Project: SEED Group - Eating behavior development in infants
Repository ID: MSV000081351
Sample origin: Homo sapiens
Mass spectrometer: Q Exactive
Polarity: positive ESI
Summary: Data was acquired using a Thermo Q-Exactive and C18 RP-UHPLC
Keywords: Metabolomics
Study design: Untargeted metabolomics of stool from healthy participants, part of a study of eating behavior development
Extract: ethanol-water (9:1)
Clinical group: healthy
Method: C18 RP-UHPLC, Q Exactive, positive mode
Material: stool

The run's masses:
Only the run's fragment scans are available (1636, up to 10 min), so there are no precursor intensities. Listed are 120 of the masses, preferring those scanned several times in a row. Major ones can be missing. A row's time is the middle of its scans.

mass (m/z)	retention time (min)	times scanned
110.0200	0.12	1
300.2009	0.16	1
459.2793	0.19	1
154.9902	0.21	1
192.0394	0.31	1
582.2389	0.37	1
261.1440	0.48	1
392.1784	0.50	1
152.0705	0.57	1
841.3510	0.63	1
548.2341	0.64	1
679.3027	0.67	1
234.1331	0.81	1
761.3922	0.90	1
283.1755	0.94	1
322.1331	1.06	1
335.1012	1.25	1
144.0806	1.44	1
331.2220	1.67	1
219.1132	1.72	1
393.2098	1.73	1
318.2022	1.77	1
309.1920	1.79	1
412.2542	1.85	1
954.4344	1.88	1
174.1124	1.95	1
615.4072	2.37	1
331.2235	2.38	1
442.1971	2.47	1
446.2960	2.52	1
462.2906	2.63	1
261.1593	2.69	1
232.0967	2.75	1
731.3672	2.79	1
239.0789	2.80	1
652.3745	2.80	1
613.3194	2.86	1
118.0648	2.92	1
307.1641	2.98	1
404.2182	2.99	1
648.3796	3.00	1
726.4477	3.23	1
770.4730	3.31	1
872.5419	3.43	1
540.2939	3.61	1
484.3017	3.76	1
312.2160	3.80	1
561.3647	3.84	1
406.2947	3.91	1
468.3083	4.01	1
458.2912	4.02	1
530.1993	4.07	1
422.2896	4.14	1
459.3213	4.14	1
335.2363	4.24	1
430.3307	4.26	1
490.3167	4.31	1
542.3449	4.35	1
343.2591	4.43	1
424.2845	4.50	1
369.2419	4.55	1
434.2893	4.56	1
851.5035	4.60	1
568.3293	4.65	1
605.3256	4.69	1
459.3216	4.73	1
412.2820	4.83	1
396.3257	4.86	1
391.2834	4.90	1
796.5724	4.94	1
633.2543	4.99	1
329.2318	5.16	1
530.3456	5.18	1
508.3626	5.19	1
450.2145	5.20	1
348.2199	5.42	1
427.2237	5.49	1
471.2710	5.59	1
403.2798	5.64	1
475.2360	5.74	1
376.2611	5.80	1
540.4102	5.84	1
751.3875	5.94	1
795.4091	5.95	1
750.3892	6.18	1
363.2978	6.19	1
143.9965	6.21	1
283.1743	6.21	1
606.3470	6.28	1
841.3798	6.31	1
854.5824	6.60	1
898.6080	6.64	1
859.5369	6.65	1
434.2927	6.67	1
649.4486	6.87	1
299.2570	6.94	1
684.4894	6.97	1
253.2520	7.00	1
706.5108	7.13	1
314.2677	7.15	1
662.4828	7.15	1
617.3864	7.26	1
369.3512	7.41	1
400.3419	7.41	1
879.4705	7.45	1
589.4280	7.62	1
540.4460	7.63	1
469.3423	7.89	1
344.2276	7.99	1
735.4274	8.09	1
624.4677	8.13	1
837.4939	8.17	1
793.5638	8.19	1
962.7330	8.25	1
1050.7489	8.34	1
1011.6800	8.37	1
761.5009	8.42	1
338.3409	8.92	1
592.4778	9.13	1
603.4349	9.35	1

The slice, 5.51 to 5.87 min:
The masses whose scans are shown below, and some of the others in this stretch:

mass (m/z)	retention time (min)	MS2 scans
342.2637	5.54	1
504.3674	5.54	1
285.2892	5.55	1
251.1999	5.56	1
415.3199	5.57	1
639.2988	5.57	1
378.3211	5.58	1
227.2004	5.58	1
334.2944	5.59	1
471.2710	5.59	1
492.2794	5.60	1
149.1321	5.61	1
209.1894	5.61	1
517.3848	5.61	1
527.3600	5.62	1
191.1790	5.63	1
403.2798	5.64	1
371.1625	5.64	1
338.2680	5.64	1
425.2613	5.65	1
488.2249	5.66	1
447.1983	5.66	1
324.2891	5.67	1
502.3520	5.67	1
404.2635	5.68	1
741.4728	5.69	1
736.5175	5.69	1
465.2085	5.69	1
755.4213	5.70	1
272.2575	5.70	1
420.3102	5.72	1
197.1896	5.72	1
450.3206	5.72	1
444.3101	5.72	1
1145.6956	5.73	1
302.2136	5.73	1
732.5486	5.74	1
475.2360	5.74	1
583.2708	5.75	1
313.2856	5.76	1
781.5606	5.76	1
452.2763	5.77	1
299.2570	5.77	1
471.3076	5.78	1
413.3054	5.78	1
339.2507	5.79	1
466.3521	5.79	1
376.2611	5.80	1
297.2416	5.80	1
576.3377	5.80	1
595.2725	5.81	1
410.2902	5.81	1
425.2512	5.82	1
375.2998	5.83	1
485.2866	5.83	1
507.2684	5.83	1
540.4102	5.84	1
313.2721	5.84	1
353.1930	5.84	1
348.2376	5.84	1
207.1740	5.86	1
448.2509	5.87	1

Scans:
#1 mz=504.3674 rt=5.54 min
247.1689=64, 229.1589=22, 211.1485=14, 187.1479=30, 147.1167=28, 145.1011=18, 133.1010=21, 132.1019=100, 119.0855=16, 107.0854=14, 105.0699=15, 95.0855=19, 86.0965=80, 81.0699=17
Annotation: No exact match. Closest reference: Ile-DCA, CCC(C)C(NC(=O)CCC(C)C1CCC2C3CCC4CC(O)CCC4(C)C3CC(O)C12C)C(=O)O ([M+H-2H2O]+ 470.3629), shifted by +34.0055 (+H2O2). That gives C30H50NO5+. The link is tentative.
Peak formulas, by exact mass:
- 247.1689 = C16H23O2+
- 229.1589 = C16H21O+
- 211.1485 = C16H19+
- 187.1479 = C14H19+
- 147.1167 = C11H15+
- 145.1011 = C11H13+
- 132.1019 = C6H14NO2+
- 119.0855 = C9H11+
- 107.0854 = C8H11+
- 105.0699 = C8H9+
- 95.0855 = C7H11+
- 86.0965 = C5H12N+
- 81.0699 = C6H9+

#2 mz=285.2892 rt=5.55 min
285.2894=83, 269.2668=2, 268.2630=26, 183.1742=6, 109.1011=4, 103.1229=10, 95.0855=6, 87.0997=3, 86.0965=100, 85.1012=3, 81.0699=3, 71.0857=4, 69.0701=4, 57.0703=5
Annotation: Ion C17H37N2O+, likely [M+H]+ of C17H36N2O; structure open. (p = 0.86).
Peak formulas, by exact mass:
- 285.2894 = precursor
- 268.2630 = C17H34NO+ loss of NH3
- 183.1742 = C12H23O+ loss of C5H14N2
- 103.1229 = C5H15N2+ loss of C12H22O
- 95.0855 = C7H11+
- 86.0965 = C5H12N+ loss of C12H25NO
- 71.0857 = C5H11+
- 69.0701 = C5H9+
- 57.0703 = C4H9+

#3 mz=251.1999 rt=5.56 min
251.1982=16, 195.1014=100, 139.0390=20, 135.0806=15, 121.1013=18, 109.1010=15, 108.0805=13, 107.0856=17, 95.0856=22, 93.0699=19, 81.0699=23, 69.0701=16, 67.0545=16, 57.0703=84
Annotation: The ion is C16H27O2+. (p = 1.00).
Peak formulas, by exact mass:
- 251.1982 = precursor
- 135.0806 = C9H11O+ loss of C7H16O
- 121.1013 = C9H13+ loss of C7H14O2
- 109.1010 = C8H13+ loss of C8H14O2
- 107.0856 = C8H11+ loss of C8H16O2
- 95.0856 = C7H11+ loss of C9H16O2
- 93.0699 = C7H9+ loss of C9H18O2
- 81.0699 = C6H9+ loss of C10H18O2
- 69.0701 = C5H9+ loss of C11H18O2
- 67.0545 = C5H7+ loss of C11H20O2
- 57.0703 = C4H9+ loss of C12H18O2

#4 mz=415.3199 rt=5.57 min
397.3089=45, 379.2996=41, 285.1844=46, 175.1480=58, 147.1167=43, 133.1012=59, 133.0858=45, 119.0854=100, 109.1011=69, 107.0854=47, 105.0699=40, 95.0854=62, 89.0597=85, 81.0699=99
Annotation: Level 3: related to the [M+H-H2O]+ ion of 24-oxocholesterol (LMST01010133), CC(C)C(=O)CCC(C)C1CCC2C3CC=C4CC(O)CCC4(C)C3CCC12C, with +O2 (+31.9898 Da). That gives C27H43O3+. The link is tentative.
Peak formulas, by exact mass:
- 397.3089 = C27H41O2+ loss of H2O
- 285.1844 = C19H25O2+ loss of C8H18O
- 175.1480 = C13H19+
- 147.1167 = C11H15+
- 119.0854 = C9H11+
- 109.1011 = C8H13+
- 107.0854 = C8H11+
- 105.0699 = C8H9+
- 95.0854 = C7H11+
- 81.0699 = C6H9+

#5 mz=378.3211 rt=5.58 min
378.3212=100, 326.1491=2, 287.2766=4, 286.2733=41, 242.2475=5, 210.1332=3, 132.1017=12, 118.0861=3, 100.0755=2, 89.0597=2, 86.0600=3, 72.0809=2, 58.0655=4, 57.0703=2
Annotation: The ion is C20H44NO5+. (p = 0.97).
Peak formulas, by exact mass:
- 378.3212 = precursor
- 286.2733 = C17H36NO2+ loss of C3H8O3
- 242.2475 = C15H32NO+ loss of C5H12O4
- 210.1332 = C8H20NO5+ loss of C12H24
- 132.1017 = C6H14NO2+
- 118.0861 = C5H12NO2+
- 100.0755 = C5H10NO+
- 86.0600 = C4H8NO+
- 72.0809 = C4H10N+
- 58.0655 = C3H8N+
- 57.0703 = C4H9+

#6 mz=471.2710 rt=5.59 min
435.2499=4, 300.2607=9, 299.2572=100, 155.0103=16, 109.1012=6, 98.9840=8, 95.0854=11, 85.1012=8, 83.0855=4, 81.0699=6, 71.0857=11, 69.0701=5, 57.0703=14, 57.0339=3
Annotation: [M+H]+ of LPG 15:0, C21H43O9P. (p = 0.93).
Peak formulas, by exact mass:
- 435.2499 = C21H40O7P+ loss of 2 H2O
- 299.2572 = C18H35O3+ loss of C3H9O6P
- 155.0103 = C3H8O5P+
- 109.1012 = C8H13+
- 98.9840 = H4O4P+
- 95.0854 = C7H11+
- 85.1012 = C6H13+
- 81.0699 = C6H9+
- 71.0857 = C5H11+
- 69.0701 = C5H9+
- 57.0703 = C4H9+

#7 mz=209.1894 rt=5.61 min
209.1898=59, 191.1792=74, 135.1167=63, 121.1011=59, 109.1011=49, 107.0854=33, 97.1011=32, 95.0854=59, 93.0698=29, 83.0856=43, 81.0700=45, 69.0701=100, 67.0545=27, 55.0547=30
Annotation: The ion is C14H25O+. (p = 1.00). Likely class: Fatty Acyls.
Peak formulas, by exact mass:
- 209.1898 = precursor
- 191.1792 = C14H23+ loss of H2O
- 135.1167 = C10H15+ loss of C4H10O
- 121.1011 = C9H13+ loss of C5H12O
- 109.1011 = C8H13+ loss of C6H12O
- 107.0854 = C8H11+ loss of C6H14O
- 97.1011 = C7H13+ loss of C7H12O
- 95.0854 = C7H11+ loss of C7H14O
- 93.0698 = C7H9+ loss of C7H16O
- 83.0856 = C6H11+ loss of C8H14O
- 81.0700 = C6H9+ loss of C8H16O
- 69.0701 = C5H9+ loss of C9H16O
- 67.0545 = C5H7+ loss of C9H18O
- 55.0547 = C4H7+ loss of C10H18O

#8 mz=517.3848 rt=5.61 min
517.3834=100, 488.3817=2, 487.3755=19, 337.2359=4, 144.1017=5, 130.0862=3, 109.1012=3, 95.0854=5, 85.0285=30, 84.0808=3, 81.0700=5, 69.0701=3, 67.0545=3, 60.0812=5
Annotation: Ranked ion formulas (unconfirmed): C27H53N2O7+ 0.33. Mass differences fit CH2O to 487.3755. By mass alone: 144.1017 C7H14NO2+, 130.0862 C6H12NO2+, 109.1012 C8H13+, 95.0854 C7H11+, 85.0285 C4H5O2+, 84.0808 C5H10N+, 81.0700 C6H9+, 69.0701 C5H9+, 67.0545 C5H7+, 60.0812 C3H10N+.

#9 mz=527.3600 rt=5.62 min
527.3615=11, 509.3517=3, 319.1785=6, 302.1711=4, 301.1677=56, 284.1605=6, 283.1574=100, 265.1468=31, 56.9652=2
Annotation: Ranked ion formulas (unconfirmed): C28H52N2O5P+ 0.69; C26H57O6P2+ 0.08. If right, neutral C28H51N2O5P, [M+H]+. Assuming C28H52N2O5P+: assigned ions: 319.1785 C14H28N2O4P+, 301.1677 C14H26N2O3P+.

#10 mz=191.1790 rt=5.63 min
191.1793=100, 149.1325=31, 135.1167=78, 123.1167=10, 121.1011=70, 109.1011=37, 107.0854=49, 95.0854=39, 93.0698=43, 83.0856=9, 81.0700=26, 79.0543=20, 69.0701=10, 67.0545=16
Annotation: The ion is C14H23+. (p = 1.00).
Peak formulas, by exact mass:
- 191.1793 = precursor
- 149.1325 = C11H17+ loss of C3H6
- 135.1167 = C10H15+ loss of C4H8
- 123.1167 = C9H15+ loss of C5H8
- 121.1011 = C9H13+ loss of C5H10
- 109.1011 = C8H13+ loss of C6H10
- 107.0854 = C8H11+ loss of C6H12
- 95.0854 = C7H11+ loss of C7H12
- 93.0698 = C7H9+ loss of C7H14
- 83.0856 = C6H11+ loss of C8H12
- 81.0700 = C6H9+ loss of C8H14
- 79.0543 = C6H7+ loss of C8H16
- 69.0701 = C5H9+ loss of C9H14
- 67.0545 = C5H7+ loss of C9H16

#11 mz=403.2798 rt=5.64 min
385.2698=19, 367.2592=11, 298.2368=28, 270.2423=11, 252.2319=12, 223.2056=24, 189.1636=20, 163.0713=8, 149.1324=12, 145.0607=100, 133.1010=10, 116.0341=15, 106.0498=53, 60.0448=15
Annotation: Ion C20H39N2O6+, likely [M+H]+ of C20H38N2O6; structure open. (p = 0.97). Likely class: Carboxylic acids and derivatives.
Candidates for C20H38N2O6 [M+H]+, with the chance of each:
- CC(C)CCCCCCCCCC(O)CC(=O)NCC(=O)NC(CO)C(=O)O (in silico) (12%)
- CCCCCCCCCCCCC(O)CC(=O)NCC(=O)NC(CO)C(=O)O (in silico) (6%)
- none of these (82%)
Peak formulas, by exact mass:
- 385.2698 = C20H37N2O5+ loss of H2O
- 367.2592 = C20H35N2O4+ loss of 2 H2O
- 298.2368 = C17H32NO3+ loss of C3H7NO3
- 270.2423 = C16H32NO2+ loss of C4H7NO4
- 252.2319 = C16H30NO+ loss of C4H9NO5
- 223.2056 = C15H27O+ loss of C5H12N2O5
- 189.1636 = C14H21+
- 163.0713 = C5H11N2O4+
- 149.1324 = C11H17+
- 145.0607 = C5H9N2O3+
- 116.0341 = C4H6NO3+
- 106.0498 = C3H8NO3+
- 60.0448 = C2H6NO+

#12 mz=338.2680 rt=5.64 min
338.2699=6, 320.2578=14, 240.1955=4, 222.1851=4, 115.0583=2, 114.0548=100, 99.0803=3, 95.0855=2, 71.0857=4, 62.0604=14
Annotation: Ion C20H36NO3+, likely [M+H]+ of C20H35NO3; structure open. (p = 0.93).
Peak formulas, by exact mass:
- 338.2699 = precursor
- 320.2578 = C20H34NO2+ loss of H2O
- 114.0548 = C5H8NO2+
- 71.0857 = C5H11+
- 62.0604 = C2H8NO+

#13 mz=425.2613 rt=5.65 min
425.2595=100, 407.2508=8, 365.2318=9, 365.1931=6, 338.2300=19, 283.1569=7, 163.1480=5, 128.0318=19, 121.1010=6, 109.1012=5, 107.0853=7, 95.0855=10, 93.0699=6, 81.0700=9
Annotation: Appears at about the same time as scan 11, and the two masses fit one molecule, C20H38N2O6, as [M+H]+ there and [M+Na]+ here. So this ion is probably C20H38N2NaO6+.
Peak formulas, by exact mass:
- 425.2595 = precursor
- 407.2508 = C20H36N2NaO5+ loss of H2O
- 365.1931 = C18H30NaO6+ loss of C2H8N2
- 338.2300 = C17H33NNaO4+ loss of C3H5NO2
- 163.1480 = C12H19+
- 128.0318 = C3H7NNaO3+
- 121.1010 = C9H13+
- 109.1012 = C8H13+
- 107.0853 = C8H11+
- 95.0855 = C7H11+
- 93.0699 = C7H9+
- 81.0700 = C6H9+

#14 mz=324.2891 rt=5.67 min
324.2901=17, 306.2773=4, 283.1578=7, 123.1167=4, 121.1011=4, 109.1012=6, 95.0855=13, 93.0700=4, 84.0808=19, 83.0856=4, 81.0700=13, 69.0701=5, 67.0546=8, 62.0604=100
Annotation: [M+H]+ of NAE 18:2, C20H37NO2. (p = 0.96).
Peak formulas, by exact mass:
- 324.2901 = precursor
- 123.1167 = C9H15+
- 121.1011 = C9H13+
- 109.1012 = C8H13+
- 95.0855 = C7H11+
- 84.0808 = C5H10N+
- 81.0700 = C6H9+
- 69.0701 = C5H9+
- 67.0546 = C5H7+
- 62.0604 = C2H8NO+

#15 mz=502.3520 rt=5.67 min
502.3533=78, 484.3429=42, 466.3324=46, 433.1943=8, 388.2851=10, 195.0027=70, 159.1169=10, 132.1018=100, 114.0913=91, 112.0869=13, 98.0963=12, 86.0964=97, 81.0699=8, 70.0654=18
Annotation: The ion is C30H48NO5+. (p = 0.95). Likely class: Steroids and steroid derivatives.
Peak formulas, by exact mass:
- 502.3533 = precursor
- 484.3429 = C30H46NO4+ loss of H2O
- 466.3324 = C30H44NO3+ loss of 2 H2O
- 388.2851 = C24H38NO3+ loss of C6H10O2
- 159.1169 = C12H15+
- 132.1018 = C6H14NO2+
- 114.0913 = C6H12NO+
- 98.0963 = C6H12N+
- 86.0964 = C5H12N+
- 81.0699 = C6H9+
- 70.0654 = C4H8N+

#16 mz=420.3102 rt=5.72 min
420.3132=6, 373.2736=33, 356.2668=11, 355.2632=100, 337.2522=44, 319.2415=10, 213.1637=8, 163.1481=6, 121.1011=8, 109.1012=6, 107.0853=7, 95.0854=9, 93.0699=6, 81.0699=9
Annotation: The ion is C25H42NO4+. (p = 1.00). Likely class: Steroids and steroid derivatives.
Peak formulas, by exact mass:
- 420.3132 = precursor
- 373.2736 = C24H37O3+ loss of CH5NO
- 355.2632 = C24H35O2+
- 337.2522 = C24H33O+
- 319.2415 = C24H31+
- 213.1637 = C16H21+
- 163.1481 = C12H19+
- 121.1011 = C9H13+
- 109.1012 = C8H13+
- 107.0853 = C8H11+
- 95.0854 = C7H11+
- 93.0699 = C7H9+
- 81.0699 = C6H9+

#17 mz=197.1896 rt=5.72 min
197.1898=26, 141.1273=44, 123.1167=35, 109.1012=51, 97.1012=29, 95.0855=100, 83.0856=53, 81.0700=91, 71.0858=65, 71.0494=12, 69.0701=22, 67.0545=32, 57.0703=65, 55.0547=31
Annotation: Ion C13H25O+, likely [M+H]+ of C13H24O; structure open. (p = 0.71).
Peak formulas, by exact mass:
- 197.1898 = precursor
- 141.1273 = C9H17O+ loss of C4H8
- 123.1167 = C9H15+ loss of C4H10O
- 109.1012 = C8H13+ loss of C5H12O
- 97.1012 = C7H13+ loss of C6H12O
- 95.0855 = C7H11+ loss of C6H14O
- 83.0856 = C6H11+ loss of C7H14O
- 81.0700 = C6H9+ loss of C7H16O
- 71.0858 = C5H11+ loss of C8H14O
- 71.0494 = C4H7O+ loss of C9H18
- 69.0701 = C5H9+ loss of C8H16O
- 67.0545 = C5H7+ loss of C8H18O
- 57.0703 = C4H9+ loss of C9H16O
- 55.0547 = C4H7+ loss of C9H18O

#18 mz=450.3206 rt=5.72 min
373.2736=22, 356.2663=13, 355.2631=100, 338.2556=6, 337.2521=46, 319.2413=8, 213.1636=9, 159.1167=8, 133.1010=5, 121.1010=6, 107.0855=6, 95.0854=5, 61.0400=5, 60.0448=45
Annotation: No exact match. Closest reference: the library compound, CC(CCC(=O)O)C1CCC2C3C(O)CC4CC(NCC(=O)O)CCC4(C)C3CC(O)C12C ([M+H]+ 466.3163), shifted by -15.9949 (-O). Ion C26H44NO5+, neutral C26H43NO5. Suggests one oxygen fewer (a deoxy form). The scaffold is a hypothesis.
Peak formulas, by exact mass:
- 373.2736 = C24H37O3+ loss of C2H7NO2
- 355.2631 = C24H35O2+
- 337.2521 = C24H33O+
- 319.2413 = C24H31+
- 213.1636 = C16H21+
- 159.1167 = C12H15+
- 121.1010 = C9H13+
- 107.0855 = C8H11+
- 95.0854 = C7H11+
- 60.0448 = C2H6NO+

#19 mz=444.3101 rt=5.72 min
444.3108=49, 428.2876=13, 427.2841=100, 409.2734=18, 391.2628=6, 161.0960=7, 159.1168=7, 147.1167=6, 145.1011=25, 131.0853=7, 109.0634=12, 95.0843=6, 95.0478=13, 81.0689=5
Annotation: The ion is C27H42NO4+. (p = 0.99).
Peak formulas, by exact mass:
- 444.3108 = precursor
- 427.2841 = C27H39O4+ loss of NH3
- 409.2734 = C27H37O3+ loss of H2O + NH3
- 391.2628 = C27H35O2+ loss of 2 H2O + NH3
- 161.0960 = C11H13O+
- 159.1168 = C12H15+
- 147.1167 = C11H15+
- 145.1011 = C11H13+
- 131.0853 = C10H11+
- 81.0689 = C6H9+

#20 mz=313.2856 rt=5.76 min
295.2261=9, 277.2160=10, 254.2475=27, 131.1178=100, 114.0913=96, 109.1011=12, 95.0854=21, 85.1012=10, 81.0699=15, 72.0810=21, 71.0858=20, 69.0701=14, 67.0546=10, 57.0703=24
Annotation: Ion C18H37N2O2+, likely [M+H]+ of C18H36N2O2; structure open. (p = 0.92). Likely class: Carboximidic acids and derivatives.
Candidates for C18H36N2O2 [M+H]+, with the chance of each:
- CCCCCCCCCCCC(=O)NCCCCNC(C)=O (in silico) (22%)
- none of these (78%)
Peak formulas, by exact mass:
- 254.2475 = C16H32NO+ loss of C2H5NO
- 131.1178 = C6H15N2O+ loss of C12H22O
- 114.0913 = C6H12NO+ loss of C12H25NO
- 109.1011 = C8H13+
- 95.0854 = C7H11+
- 85.1012 = C6H13+
- 81.0699 = C6H9+
- 72.0810 = C4H10N+
- 71.0858 = C5H11+
- 69.0701 = C5H9+
- 67.0546 = C5H7+
- 57.0703 = C4H9+

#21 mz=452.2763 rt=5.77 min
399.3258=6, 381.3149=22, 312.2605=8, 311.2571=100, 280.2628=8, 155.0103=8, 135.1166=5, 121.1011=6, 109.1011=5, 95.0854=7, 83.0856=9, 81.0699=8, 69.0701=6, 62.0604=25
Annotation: LPE 16:1, C21H42NO7P, [M+H]+; lysophosphatidylethanolamine by its class-specific fragments.
Peak formulas, by exact mass:
- 311.2571 = C19H35O3+ loss of C2H8NO4P
- 280.2628 = C18H34NO+ loss of C3H9O6P
- 155.0103 = C3H8O5P+
- 135.1166 = C10H15+
- 121.1011 = C9H13+
- 109.1011 = C8H13+
- 95.0854 = C7H11+
- 83.0856 = C6H11+
- 81.0699 = C6H9+
- 69.0701 = C5H9+
- 62.0604 = C2H8NO+

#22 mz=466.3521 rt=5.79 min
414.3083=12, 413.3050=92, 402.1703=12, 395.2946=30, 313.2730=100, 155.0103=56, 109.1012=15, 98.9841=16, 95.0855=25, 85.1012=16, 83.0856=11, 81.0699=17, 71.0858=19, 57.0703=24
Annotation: Ion formula probably C27H48NO5+. (p = 0.70).
Peak formulas, by exact mass:
- 413.3050 = C27H41O3+ loss of 2 H2O + NH3
- 395.2946 = C27H39O2+
- 313.2730 = C19H37O3+ loss of C8H11NO2
- 109.1012 = C8H13+
- 95.0855 = C7H11+
- 85.1012 = C6H13+
- 83.0856 = C6H11+
- 81.0699 = C6H9+
- 71.0858 = C5H11+
- 57.0703 = C4H9+

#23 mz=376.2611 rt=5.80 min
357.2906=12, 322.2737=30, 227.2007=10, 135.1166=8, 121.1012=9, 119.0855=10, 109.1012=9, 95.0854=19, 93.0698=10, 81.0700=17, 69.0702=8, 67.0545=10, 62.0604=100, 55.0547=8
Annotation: By mass alone: 135.1166 C10H15+, 121.1012 C9H13+, 119.0855 C9H11+, 109.1012 C8H13+, 95.0854 C7H11+, 93.0698 C7H9+, 81.0700 C6H9+, 69.0702 C5H9+, 67.0545 C5H7+, 62.0604 C2H8NO+, 55.0547 C4H7+.

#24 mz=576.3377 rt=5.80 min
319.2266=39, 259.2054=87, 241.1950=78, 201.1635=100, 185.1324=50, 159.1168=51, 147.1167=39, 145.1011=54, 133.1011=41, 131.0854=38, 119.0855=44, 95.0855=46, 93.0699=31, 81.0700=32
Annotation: Ion C28H50NO11+, likely [M+NH4]+ of C28H46O11; structure open. (p = 0.81).
Peak formulas, by exact mass:
- 319.2266 = C20H31O3+
- 259.2054 = C18H27O+
- 241.1950 = C18H25+
- 201.1635 = C15H21+
- 185.1324 = C14H17+
- 159.1168 = C12H15+
- 147.1167 = C11H15+
- 145.1011 = C11H13+
- 131.0854 = C10H11+
- 119.0855 = C9H11+
- 95.0855 = C7H11+
- 93.0699 = C7H9+
- 81.0700 = C6H9+

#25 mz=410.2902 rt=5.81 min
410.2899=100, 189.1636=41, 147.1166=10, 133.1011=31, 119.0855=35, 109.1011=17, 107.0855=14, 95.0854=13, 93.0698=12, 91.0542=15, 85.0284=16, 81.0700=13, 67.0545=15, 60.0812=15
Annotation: Ion C23H40NO5+, likely [M+H]+ of C23H39NO5; structure open. (p = 0.81).
Peak formulas, by exact mass:
- 410.2899 = precursor
- 189.1636 = C14H21+
- 147.1166 = C11H15+
- 119.0855 = C9H11+
- 109.1011 = C8H13+
- 107.0855 = C8H11+
- 95.0854 = C7H11+
- 93.0698 = C7H9+
- 91.0542 = C7H7+
- 85.0284 = C4H5O2+
- 81.0700 = C6H9+
- 67.0545 = C5H7+
- 60.0812 = C3H10N+

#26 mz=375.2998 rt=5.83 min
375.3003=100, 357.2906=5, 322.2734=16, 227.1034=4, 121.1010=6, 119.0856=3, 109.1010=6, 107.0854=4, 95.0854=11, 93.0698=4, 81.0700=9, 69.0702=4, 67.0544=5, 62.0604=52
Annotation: Ion formula probably C23H39N2O2+. (p = 0.83).
Peak formulas, by exact mass:
- 375.3003 = precursor
- 357.2906 = C23H37N2O+ loss of H2O
- 322.2734 = C20H36NO2+ loss of C3H3N
- 121.1010 = C9H13+
- 119.0856 = C9H11+
- 109.1010 = C8H13+
- 107.0854 = C8H11+
- 95.0854 = C7H11+
- 93.0698 = C7H9+
- 81.0700 = C6H9+
- 69.0702 = C5H9+
- 67.0544 = C5H7+
- 62.0604 = C2H8NO+

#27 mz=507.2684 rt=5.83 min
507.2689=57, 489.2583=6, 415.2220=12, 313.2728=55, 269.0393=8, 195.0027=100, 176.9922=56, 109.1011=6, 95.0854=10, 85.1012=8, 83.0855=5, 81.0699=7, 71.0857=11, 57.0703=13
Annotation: [M+Na]+ of LPG 16:0, C22H45O9P. (p = 0.91).
Peak formulas, by exact mass:
- 507.2689 = precursor
- 489.2583 = C22H43NaO8P+ loss of H2O
- 415.2220 = C19H37NaO6P+ loss of C3H8O3
- 313.2728 = C19H37O3+ loss of C3H8NaO6P
- 195.0027 = C3H9NaO6P+
- 176.9922 = C3H7NaO5P+
- 109.1011 = C8H13+
- 95.0854 = C7H11+
- 85.1012 = C6H13+
- 83.0855 = C6H11+
- 81.0699 = C6H9+
- 71.0857 = C5H11+
- 57.0703 = C4H9+

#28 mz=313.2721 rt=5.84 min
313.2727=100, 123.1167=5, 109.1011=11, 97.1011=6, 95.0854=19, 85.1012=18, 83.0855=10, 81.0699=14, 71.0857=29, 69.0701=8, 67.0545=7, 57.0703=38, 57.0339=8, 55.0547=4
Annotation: The ion is C19H37O3+. (p = 1.00). Likely class: Glycerolipids.
Peak formulas, by exact mass:
- 313.2727 = precursor
- 123.1167 = C9H15+ loss of C10H22O3
- 109.1011 = C8H13+
- 97.1011 = C7H13+
- 95.0854 = C7H11+
- 85.1012 = C6H13+
- 83.0855 = C6H11+
- 81.0699 = C6H9+
- 71.0857 = C5H11+
- 69.0701 = C5H9+
- 67.0545 = C5H7+
- 57.0703 = C4H9+
- 57.0339 = C3H5O+
- 55.0547 = C4H7+

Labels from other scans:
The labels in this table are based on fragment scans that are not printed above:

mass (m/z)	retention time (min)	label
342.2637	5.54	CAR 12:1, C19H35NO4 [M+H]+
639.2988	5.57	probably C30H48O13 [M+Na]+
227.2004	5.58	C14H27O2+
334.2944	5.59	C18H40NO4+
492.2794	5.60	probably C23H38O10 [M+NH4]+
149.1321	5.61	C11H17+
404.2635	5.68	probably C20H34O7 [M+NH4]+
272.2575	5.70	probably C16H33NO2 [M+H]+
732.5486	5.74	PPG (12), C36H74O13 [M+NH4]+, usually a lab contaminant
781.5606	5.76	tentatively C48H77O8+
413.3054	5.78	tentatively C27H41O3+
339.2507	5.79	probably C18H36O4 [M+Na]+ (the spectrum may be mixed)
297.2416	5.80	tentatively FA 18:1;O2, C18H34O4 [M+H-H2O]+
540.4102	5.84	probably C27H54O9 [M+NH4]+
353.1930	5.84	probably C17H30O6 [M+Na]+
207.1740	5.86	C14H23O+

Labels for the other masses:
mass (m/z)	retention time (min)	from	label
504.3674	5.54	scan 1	C30H50NO5+
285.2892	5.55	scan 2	probably C17H36N2O [M+H]+
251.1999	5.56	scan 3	C16H27O2+
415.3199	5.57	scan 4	C27H43O3+
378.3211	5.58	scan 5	C20H44NO5+
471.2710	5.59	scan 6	LPG 15:0, C21H43O9P [M+H]+
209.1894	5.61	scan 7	C14H25O+
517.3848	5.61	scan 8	no label
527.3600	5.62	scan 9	no label
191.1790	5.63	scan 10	C14H23+
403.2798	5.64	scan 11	probably C20H38N2O6 [M+H]+
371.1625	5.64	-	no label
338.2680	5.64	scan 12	probably C20H35NO3 [M+H]+
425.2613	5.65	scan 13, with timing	probably [M+Na]+ of the molecule that gives 403.2798 (C20H38N2O6)
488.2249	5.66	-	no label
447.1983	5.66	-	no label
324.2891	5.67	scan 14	NAE 18:2, C20H37NO2 [M+H]+
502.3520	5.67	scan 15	C30H48NO5+
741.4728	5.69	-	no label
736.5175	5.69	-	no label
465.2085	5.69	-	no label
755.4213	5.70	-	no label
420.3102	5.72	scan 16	C25H42NO4+
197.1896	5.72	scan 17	probably C13H24O [M+H]+
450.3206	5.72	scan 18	probably C26H43NO5 [M+H]+
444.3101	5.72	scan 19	C27H42NO4+
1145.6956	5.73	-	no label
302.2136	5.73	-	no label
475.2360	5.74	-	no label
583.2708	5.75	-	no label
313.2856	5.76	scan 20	probably C18H36N2O2 [M+H]+
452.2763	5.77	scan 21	LPE 16:1, C21H42NO7P [M+H]+
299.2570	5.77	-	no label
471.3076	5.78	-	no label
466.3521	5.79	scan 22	tentatively C27H48NO5+
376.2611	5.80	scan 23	no label
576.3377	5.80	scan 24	probably C28H46O11 [M+NH4]+
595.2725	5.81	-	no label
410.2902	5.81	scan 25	probably C23H39NO5 [M+H]+
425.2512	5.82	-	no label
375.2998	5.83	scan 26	tentatively C23H39N2O2+
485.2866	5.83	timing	probably [M+H]+ of the molecule that gives 507.2684 (LPG 16:0)
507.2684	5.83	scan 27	LPG 16:0, C22H45O9P [M+Na]+
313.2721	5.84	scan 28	C19H37O3+
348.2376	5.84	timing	probably [M+NH4]+ of the molecule that gives 353.1930 (C17H30O6)
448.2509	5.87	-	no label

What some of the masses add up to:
- At 5.64 min, 2 masses probably come from one molecule, C20H38N2O6: 403.2798 [M+H]+ and 425.2613 [M+Na]+.
- At 5.83 min, 2 masses probably come from one molecule, LPG 16:0 (C22H45O9P): 507.2684 [M+Na]+ and 485.2866 [M+H]+.
- At 5.84 min, 2 masses probably come from one molecule, C17H30O6: 353.1930 [M+Na]+ and 348.2376 [M+NH4]+.